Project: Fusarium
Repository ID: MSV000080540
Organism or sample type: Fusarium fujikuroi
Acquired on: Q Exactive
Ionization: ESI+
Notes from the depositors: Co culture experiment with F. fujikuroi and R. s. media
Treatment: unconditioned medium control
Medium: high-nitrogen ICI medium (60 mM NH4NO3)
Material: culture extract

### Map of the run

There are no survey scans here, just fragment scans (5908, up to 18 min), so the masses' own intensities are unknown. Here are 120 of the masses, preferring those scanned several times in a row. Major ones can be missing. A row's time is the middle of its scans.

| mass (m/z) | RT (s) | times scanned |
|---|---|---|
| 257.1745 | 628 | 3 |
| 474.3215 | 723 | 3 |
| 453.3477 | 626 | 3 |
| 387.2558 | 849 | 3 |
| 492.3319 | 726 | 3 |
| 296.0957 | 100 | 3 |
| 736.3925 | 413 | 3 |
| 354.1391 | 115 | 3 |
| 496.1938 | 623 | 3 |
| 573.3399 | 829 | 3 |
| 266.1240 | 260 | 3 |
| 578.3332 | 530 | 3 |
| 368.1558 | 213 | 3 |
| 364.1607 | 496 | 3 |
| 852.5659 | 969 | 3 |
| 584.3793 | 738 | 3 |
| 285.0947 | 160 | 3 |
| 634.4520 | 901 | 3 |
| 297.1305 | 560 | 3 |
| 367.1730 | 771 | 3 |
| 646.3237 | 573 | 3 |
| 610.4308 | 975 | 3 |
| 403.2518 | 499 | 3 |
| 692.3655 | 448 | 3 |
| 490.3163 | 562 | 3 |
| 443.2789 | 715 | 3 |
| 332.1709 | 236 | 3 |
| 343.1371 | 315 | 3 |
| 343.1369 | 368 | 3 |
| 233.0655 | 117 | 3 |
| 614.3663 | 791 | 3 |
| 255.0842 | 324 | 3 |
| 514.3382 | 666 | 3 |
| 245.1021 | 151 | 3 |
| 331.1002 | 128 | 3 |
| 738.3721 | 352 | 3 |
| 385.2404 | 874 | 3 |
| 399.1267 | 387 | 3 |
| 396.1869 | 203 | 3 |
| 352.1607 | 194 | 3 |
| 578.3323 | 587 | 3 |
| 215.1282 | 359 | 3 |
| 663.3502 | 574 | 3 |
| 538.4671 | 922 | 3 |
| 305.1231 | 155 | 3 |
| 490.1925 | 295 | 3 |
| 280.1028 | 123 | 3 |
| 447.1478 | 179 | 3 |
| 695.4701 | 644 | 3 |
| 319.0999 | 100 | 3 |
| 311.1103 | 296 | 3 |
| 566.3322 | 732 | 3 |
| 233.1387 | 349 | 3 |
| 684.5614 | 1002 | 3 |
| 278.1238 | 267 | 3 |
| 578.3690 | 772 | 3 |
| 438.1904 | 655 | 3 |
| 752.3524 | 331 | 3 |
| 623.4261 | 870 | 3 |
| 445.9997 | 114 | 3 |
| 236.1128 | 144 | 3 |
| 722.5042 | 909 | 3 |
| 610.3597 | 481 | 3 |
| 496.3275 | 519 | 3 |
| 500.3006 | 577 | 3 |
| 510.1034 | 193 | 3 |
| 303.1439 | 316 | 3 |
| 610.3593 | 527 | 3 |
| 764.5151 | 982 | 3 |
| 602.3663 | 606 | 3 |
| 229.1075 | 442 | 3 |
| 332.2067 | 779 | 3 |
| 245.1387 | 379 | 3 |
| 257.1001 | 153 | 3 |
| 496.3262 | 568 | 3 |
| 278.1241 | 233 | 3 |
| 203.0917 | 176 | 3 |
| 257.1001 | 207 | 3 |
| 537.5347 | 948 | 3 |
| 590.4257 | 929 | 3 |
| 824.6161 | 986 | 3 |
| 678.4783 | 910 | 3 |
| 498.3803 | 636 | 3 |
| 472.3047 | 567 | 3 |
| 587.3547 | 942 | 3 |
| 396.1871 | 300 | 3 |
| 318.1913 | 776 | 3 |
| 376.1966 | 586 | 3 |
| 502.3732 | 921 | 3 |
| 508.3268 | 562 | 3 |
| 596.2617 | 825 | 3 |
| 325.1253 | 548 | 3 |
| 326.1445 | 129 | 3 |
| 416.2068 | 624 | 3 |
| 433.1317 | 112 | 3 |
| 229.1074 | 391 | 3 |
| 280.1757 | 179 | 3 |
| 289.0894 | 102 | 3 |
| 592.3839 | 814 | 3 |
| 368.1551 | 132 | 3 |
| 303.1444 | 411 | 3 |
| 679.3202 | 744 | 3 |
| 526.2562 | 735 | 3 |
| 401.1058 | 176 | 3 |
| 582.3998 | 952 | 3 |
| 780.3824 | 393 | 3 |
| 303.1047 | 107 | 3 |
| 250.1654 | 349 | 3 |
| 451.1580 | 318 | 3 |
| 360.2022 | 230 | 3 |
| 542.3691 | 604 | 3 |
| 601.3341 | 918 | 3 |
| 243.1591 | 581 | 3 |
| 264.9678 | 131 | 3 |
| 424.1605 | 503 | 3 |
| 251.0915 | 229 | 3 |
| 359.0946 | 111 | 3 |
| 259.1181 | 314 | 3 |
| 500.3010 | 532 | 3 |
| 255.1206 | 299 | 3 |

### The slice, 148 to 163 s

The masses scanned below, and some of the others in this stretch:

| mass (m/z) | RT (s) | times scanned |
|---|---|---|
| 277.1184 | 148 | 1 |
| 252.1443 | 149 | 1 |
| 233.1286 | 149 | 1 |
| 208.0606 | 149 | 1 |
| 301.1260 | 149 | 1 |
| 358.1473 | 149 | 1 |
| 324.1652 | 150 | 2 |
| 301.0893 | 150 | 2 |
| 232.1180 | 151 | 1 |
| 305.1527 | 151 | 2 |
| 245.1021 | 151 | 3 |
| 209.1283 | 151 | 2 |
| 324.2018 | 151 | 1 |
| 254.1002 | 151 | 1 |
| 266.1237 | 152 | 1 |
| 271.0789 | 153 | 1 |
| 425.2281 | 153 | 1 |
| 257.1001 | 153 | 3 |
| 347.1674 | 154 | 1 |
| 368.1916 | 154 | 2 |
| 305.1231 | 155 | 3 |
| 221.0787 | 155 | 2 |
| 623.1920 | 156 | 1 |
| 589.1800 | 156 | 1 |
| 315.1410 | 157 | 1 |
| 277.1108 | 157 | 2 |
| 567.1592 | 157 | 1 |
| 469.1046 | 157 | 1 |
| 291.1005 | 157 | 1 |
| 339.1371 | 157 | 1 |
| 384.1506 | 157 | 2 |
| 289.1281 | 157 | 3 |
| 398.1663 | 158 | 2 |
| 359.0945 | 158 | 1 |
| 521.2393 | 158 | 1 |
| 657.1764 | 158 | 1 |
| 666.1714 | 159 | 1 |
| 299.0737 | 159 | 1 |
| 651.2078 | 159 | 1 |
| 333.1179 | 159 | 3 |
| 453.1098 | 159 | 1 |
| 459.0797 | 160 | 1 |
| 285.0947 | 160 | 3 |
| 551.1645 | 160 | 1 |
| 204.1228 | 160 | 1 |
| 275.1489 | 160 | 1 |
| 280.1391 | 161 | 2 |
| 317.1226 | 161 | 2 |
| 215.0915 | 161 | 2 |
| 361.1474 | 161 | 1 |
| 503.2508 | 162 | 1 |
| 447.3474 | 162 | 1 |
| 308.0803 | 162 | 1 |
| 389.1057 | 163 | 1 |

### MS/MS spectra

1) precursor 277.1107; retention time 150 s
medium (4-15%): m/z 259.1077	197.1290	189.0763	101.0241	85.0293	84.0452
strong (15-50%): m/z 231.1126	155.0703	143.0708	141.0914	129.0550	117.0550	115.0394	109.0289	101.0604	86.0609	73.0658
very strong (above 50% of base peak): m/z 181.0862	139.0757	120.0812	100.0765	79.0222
Small ions: 120.0812 C8H10N+, 117.0550 C5H9O3+, 115.0394 C5H7O3+, 101.0604 C5H9O2+, 101.0241 C4H5O3+, 86.0609 C4H8NO+, 85.0293 C4H5O2+, 84.0452 C4H6NO+, 73.0658 C4H9O+. No formula scored well. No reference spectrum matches.

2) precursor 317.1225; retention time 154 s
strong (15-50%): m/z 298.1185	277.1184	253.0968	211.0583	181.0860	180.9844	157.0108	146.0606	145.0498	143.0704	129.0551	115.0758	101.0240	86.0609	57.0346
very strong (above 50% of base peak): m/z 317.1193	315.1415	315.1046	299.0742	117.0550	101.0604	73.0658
Small ions: 117.0550 C5H9O3+, 101.0604 C5H9O2+, 101.0240 C4H5O3+, 86.0609 C4H8NO+, 73.0658 C4H9O+, 57.0346 C3H5O+. No formula scored well. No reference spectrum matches.

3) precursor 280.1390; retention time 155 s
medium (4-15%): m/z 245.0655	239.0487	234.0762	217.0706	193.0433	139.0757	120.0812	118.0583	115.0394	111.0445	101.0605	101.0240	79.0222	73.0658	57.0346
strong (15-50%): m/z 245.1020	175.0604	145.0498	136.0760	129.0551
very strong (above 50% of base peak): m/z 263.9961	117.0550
The ion is C11H22NO7+.
Annotated peaks:
245.1020 C11H17O6+
217.0706 C9H13O6+
175.0604 C7H11O5+
145.0498 C6H9O4+
139.0757 C8H11O2+
129.0551 C6H9O3+
117.0550 C5H9O3+
115.0394 C5H7O3+
111.0445 C6H7O2+
101.0605 C5H9O2+
101.0240 C4H5O3+
73.0658 C4H9O+
57.0346 C3H5O+

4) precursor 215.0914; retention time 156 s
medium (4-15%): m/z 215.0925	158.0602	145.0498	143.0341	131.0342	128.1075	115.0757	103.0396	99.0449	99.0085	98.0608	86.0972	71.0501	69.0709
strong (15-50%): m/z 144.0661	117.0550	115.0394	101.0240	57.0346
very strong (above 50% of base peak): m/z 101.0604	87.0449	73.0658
Small ions: 144.0661 C6H10NO3+, 117.0550 C5H9O3+, 115.0394 C5H7O3+, 103.0396 C4H7O3+, 101.0604 C5H9O2+, 101.0240 C4H5O3+, 99.0449 C5H7O2+, 99.0085 C4H3O3+, 98.0608 C5H8NO+, 87.0449 C4H7O2+, 73.0658 C4H9O+, 71.0501 C4H7O+, 69.0709 C5H9+, 57.0346 C3H5O+. No formula scored well. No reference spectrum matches.

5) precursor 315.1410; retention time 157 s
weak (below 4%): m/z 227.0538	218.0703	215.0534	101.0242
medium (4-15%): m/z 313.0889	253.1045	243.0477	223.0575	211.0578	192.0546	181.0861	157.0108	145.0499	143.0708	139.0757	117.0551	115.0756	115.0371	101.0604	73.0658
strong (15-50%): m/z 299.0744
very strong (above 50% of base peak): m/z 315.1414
Small ions: 117.0551 C5H9O3+, 101.0604 C5H9O2+, 101.0242 C4H5O3+, 73.0658 C4H9O+. No formula scored well. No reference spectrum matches.

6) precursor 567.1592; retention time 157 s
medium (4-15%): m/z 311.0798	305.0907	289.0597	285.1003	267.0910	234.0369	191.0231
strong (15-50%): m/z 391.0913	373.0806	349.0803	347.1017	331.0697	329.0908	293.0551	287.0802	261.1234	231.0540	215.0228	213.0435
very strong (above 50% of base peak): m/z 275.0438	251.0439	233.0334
No formula scored well. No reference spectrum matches.

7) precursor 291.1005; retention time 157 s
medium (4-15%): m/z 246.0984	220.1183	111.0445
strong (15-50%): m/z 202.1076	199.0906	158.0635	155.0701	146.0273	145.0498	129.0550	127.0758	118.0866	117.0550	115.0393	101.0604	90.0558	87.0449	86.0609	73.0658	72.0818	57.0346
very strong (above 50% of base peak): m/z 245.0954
C11H19N2O5S+; most likely C11H18N2O5S as [M+H]+. No structure assigned. Class: Carboxylic acids and derivatives.
Annotated peaks:
245.0954 C10H17N2O3S+
220.1183 C9H18NO5+
202.1076 C9H16NO4+
199.0906 C9H15N2OS+
158.0635 C7H12NOS+
155.0701 C8H11O3+
146.0273 C5H8NO2S+
145.0498 C6H9O4+
129.0550 C6H9O3+
127.0758 C7H11O2+
118.0866 C5H12NO2+
117.0550 C5H9O3+
115.0393 C5H7O3+
111.0445 C6H7O2+
101.0604 C5H9O2+
90.0558 C3H8NO2+
87.0449 C4H7O2+
86.0609 C4H8NO+
73.0658 C4H9O+
72.0818 C4H10N+
57.0346 C3H5O+
Chance of each structure for C11H18N2O5S [M+H]+:
CC(C)C(NC(=O)C1CSCC(C(=O)O)N1)C(=O)O (in silico): 0.10
something else: 0.90

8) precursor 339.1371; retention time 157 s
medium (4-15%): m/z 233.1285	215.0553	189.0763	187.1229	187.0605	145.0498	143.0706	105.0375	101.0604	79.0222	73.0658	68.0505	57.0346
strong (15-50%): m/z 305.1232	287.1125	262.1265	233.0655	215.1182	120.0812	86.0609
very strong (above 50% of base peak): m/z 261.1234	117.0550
Small ions: 120.0812 C8H10N+, 117.0550 C5H9O3+, 86.0609 C4H8NO+, 73.0658 C4H9O+, 57.0346 C3H5O+. Candidate ion formulas, none certain: C16H23N2O4S+ 0.21. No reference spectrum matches.

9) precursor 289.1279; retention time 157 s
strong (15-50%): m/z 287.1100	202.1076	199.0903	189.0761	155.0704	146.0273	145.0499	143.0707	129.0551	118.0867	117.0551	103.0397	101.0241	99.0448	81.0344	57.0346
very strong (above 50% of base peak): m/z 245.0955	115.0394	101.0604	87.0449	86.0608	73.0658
Small ions: 118.0867 C5H12NO2+, 117.0551 C5H9O3+, 115.0394 C5H7O3+, 103.0397 C4H7O3+, 101.0604 C5H9O2+, 101.0241 C4H5O3+, 99.0448 C5H7O2+, 87.0449 C4H7O2+, 86.0608 C4H8NO+, 81.0344 C5H5O+, 73.0658 C4H9O+, 57.0346 C3H5O+. No formula scored well. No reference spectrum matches.

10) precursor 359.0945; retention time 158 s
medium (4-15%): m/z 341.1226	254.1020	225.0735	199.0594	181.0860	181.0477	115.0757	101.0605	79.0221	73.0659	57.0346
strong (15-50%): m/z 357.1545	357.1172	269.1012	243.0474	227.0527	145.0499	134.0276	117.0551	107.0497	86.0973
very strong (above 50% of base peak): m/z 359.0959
Losses from the precursor: C5H8O4 to 227.0527. Small ions: 117.0551 C5H9O3+, 107.0497 C7H7O+, 101.0605 C5H9O2+, 86.0973 C5H12N+, 73.0659 C4H9O+, 57.0346 C3H5O+. No formula scored well. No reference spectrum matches.

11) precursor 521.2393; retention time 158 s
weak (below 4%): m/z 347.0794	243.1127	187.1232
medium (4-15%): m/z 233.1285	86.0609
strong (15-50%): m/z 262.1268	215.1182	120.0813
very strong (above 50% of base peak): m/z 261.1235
The ion is C28H33N4O6+.
Annotated peaks:
261.1235 C14H17N2O3+
233.1285 C13H17N2O2+
215.1182 C13H15N2O+
120.0813 C8H10N+
86.0609 C4H8NO+

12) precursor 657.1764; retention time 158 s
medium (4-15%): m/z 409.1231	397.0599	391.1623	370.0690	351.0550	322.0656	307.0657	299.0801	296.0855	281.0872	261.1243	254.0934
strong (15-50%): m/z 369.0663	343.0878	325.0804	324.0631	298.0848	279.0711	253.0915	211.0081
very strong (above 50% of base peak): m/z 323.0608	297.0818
Candidate ion formulas, none certain: C27H33N2O17+ 0.19. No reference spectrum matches.

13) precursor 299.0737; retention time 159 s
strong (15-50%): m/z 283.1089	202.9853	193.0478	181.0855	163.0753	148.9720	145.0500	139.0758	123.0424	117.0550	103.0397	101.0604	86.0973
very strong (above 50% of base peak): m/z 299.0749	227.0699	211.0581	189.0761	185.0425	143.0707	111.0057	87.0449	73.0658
Losses from the precursor: C6H8O6 to 123.0424. Small ions: 117.0550 C5H9O3+, 103.0397 C4H7O3+, 101.0604 C5H9O2+, 87.0449 C4H7O2+, 86.0973 C5H12N+, 73.0658 C4H9O+. No formula scored well. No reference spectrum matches.

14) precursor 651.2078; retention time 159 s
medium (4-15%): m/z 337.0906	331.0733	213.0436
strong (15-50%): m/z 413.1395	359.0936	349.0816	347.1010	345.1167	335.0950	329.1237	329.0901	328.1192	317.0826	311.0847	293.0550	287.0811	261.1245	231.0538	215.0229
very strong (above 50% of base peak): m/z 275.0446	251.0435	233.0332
No formula scored well. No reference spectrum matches.

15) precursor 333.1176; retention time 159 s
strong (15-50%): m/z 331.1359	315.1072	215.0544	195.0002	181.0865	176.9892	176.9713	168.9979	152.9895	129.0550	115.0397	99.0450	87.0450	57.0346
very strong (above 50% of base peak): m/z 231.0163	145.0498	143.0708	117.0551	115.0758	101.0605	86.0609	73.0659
Losses from the precursor: H2O to 315.1072. Small ions: 117.0551 C5H9O3+, 115.0397 C5H7O3+, 101.0605 C5H9O2+, 99.0450 C5H7O2+, 87.0450 C4H7O2+, 86.0609 C4H8NO+, 73.0659 C4H9O+, 57.0346 C3H5O+. No formula scored well. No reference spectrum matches.

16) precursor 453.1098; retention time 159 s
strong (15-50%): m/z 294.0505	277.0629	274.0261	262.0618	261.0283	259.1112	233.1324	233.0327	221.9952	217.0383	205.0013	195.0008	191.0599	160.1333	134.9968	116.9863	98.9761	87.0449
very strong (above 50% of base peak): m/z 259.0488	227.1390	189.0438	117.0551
Small ions: 117.0551 C5H9O3+, 87.0449 C4H7O2+. No formula scored well. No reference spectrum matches.

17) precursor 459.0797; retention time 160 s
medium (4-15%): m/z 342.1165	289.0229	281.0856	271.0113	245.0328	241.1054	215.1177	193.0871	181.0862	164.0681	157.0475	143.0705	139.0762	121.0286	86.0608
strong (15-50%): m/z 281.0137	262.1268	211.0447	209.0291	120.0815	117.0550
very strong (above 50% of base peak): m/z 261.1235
Small ions: 120.0815 C8H10N+, 117.0550 C5H9O3+, 86.0608 C4H8NO+. No formula scored well. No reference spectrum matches.

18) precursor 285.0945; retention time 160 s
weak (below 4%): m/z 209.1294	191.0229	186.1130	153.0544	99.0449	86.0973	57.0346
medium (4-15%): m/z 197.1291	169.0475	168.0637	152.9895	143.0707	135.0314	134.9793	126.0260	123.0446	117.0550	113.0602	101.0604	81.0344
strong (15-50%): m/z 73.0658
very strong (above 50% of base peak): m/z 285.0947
Small ions: 123.0446 C7H7O2+, 117.0550 C5H9O3+, 101.0604 C5H9O2+, 99.0449 C5H7O2+, 81.0344 C5H5O+, 73.0658 C4H9O+, 57.0346 C3H5O+. No formula scored well. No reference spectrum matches.

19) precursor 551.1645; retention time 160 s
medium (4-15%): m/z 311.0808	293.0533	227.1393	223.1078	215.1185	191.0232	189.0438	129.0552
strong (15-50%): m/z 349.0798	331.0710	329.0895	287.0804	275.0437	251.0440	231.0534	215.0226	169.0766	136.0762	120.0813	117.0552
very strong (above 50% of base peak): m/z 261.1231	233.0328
Small ions: 129.0552 C6H9O3+, 120.0813 C8H10N+, 117.0552 C5H9O3+. No formula scored well. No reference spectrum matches.

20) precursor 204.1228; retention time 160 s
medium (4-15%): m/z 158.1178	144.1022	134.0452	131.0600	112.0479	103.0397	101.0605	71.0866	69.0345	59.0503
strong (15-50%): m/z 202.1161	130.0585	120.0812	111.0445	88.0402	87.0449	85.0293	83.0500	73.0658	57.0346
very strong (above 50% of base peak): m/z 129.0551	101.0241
The ion is C9H18NO4+.
Annotated peaks:
158.1178 C8H16NO2+
144.1022 C7H14NO2+
134.0452 C4H8NO4+
129.0551 C6H9O3+
120.0812 C8H10N+
111.0445 C6H7O2+
103.0397 C4H7O3+
101.0605 C5H9O2+
101.0241 C4H5O3+
88.0402 C3H6NO2+
87.0449 C4H7O2+
85.0293 C4H5O2+
83.0500 C5H7O+
73.0658 C4H9O+
71.0866 C5H11+
69.0345 C4H5O+
59.0503 C3H7O+
57.0346 C3H5O+

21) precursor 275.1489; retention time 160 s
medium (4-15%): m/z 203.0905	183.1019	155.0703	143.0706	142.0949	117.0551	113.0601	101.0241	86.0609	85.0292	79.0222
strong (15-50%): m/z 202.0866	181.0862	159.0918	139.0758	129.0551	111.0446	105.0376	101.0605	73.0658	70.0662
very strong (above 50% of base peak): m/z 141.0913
Small ions: 159.0918 C10H11N2+, 117.0551 C5H9O3+, 111.0446 C6H7O2+, 101.0605 C5H9O2+, 101.0241 C4H5O3+, 86.0609 C4H8NO+, 85.0292 C4H5O2+, 73.0658 C4H9O+, 70.0662 C4H8N+. No formula scored well. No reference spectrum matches.

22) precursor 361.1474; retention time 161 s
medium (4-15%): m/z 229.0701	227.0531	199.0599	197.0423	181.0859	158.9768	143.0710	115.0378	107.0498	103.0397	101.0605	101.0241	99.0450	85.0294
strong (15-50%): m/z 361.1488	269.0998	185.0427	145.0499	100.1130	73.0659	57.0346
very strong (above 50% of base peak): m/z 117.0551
Losses from the precursor: C6H12O6 to 181.0859. Small ions: 117.0551 C5H9O3+, 107.0498 C7H7O+, 103.0397 C4H7O3+, 101.0605 C5H9O2+, 101.0241 C4H5O3+, 100.1130 C6H14N+, 99.0450 C5H7O2+, 85.0294 C4H5O2+, 73.0659 C4H9O+, 57.0346 C3H5O+. No formula scored well. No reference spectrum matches.

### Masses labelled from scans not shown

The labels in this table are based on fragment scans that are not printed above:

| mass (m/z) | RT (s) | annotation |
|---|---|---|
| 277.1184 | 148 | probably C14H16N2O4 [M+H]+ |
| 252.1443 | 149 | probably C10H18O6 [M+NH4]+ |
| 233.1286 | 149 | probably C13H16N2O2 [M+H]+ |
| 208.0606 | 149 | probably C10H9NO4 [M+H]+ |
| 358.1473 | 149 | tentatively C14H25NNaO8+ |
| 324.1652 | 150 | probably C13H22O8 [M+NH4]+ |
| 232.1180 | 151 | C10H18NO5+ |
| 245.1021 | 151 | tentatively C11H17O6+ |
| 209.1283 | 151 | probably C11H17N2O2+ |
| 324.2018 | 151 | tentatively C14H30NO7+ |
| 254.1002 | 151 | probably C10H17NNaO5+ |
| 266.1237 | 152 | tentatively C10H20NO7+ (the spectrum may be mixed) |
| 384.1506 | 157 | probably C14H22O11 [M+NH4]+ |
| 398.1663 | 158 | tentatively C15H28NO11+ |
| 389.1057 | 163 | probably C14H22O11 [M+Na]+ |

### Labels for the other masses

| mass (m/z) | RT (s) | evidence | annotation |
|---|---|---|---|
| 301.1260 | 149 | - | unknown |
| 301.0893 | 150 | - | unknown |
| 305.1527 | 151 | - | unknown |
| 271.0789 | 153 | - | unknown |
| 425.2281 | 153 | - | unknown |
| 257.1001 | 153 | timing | probably [M+Na]+ of the molecule that gives 252.1443 (C10H18O6) |
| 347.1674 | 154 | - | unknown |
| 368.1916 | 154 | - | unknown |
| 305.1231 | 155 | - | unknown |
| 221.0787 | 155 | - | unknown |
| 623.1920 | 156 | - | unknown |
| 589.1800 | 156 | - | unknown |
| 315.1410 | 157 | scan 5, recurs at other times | unknown (perhaps background, or a peak's tail) |
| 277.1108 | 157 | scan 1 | unknown |
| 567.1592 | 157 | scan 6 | unknown |
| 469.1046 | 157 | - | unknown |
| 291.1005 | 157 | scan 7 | probably C11H18N2O5S [M+H]+ |
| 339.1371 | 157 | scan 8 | unknown |
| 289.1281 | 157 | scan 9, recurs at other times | unknown (perhaps background, or a peak's tail) |
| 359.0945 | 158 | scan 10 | unknown |
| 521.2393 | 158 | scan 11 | C28H33N4O6+ |
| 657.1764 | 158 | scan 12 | unknown |
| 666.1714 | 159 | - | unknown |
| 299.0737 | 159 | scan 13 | unknown |
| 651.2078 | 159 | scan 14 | unknown |
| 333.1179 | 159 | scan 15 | unknown |
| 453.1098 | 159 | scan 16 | unknown |
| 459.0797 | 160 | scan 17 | unknown |
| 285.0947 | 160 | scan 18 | unknown |
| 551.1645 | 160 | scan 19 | unknown |
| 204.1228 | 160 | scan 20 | C9H18NO4+ |
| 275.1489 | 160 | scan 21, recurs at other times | unknown (perhaps background, or a peak's tail) |
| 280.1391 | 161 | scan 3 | C11H22NO7+ |
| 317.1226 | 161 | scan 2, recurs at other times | unknown (perhaps background, or a peak's tail) |
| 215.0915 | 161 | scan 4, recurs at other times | unknown (perhaps background, or a peak's tail) |
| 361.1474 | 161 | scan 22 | unknown |
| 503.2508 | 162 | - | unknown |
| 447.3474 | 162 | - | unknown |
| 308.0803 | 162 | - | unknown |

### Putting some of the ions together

- At 149 s, 2 masses probably come from one molecule, C10H18O6: 252.1443 [M+NH4]+ and 257.1001 [M+Na]+.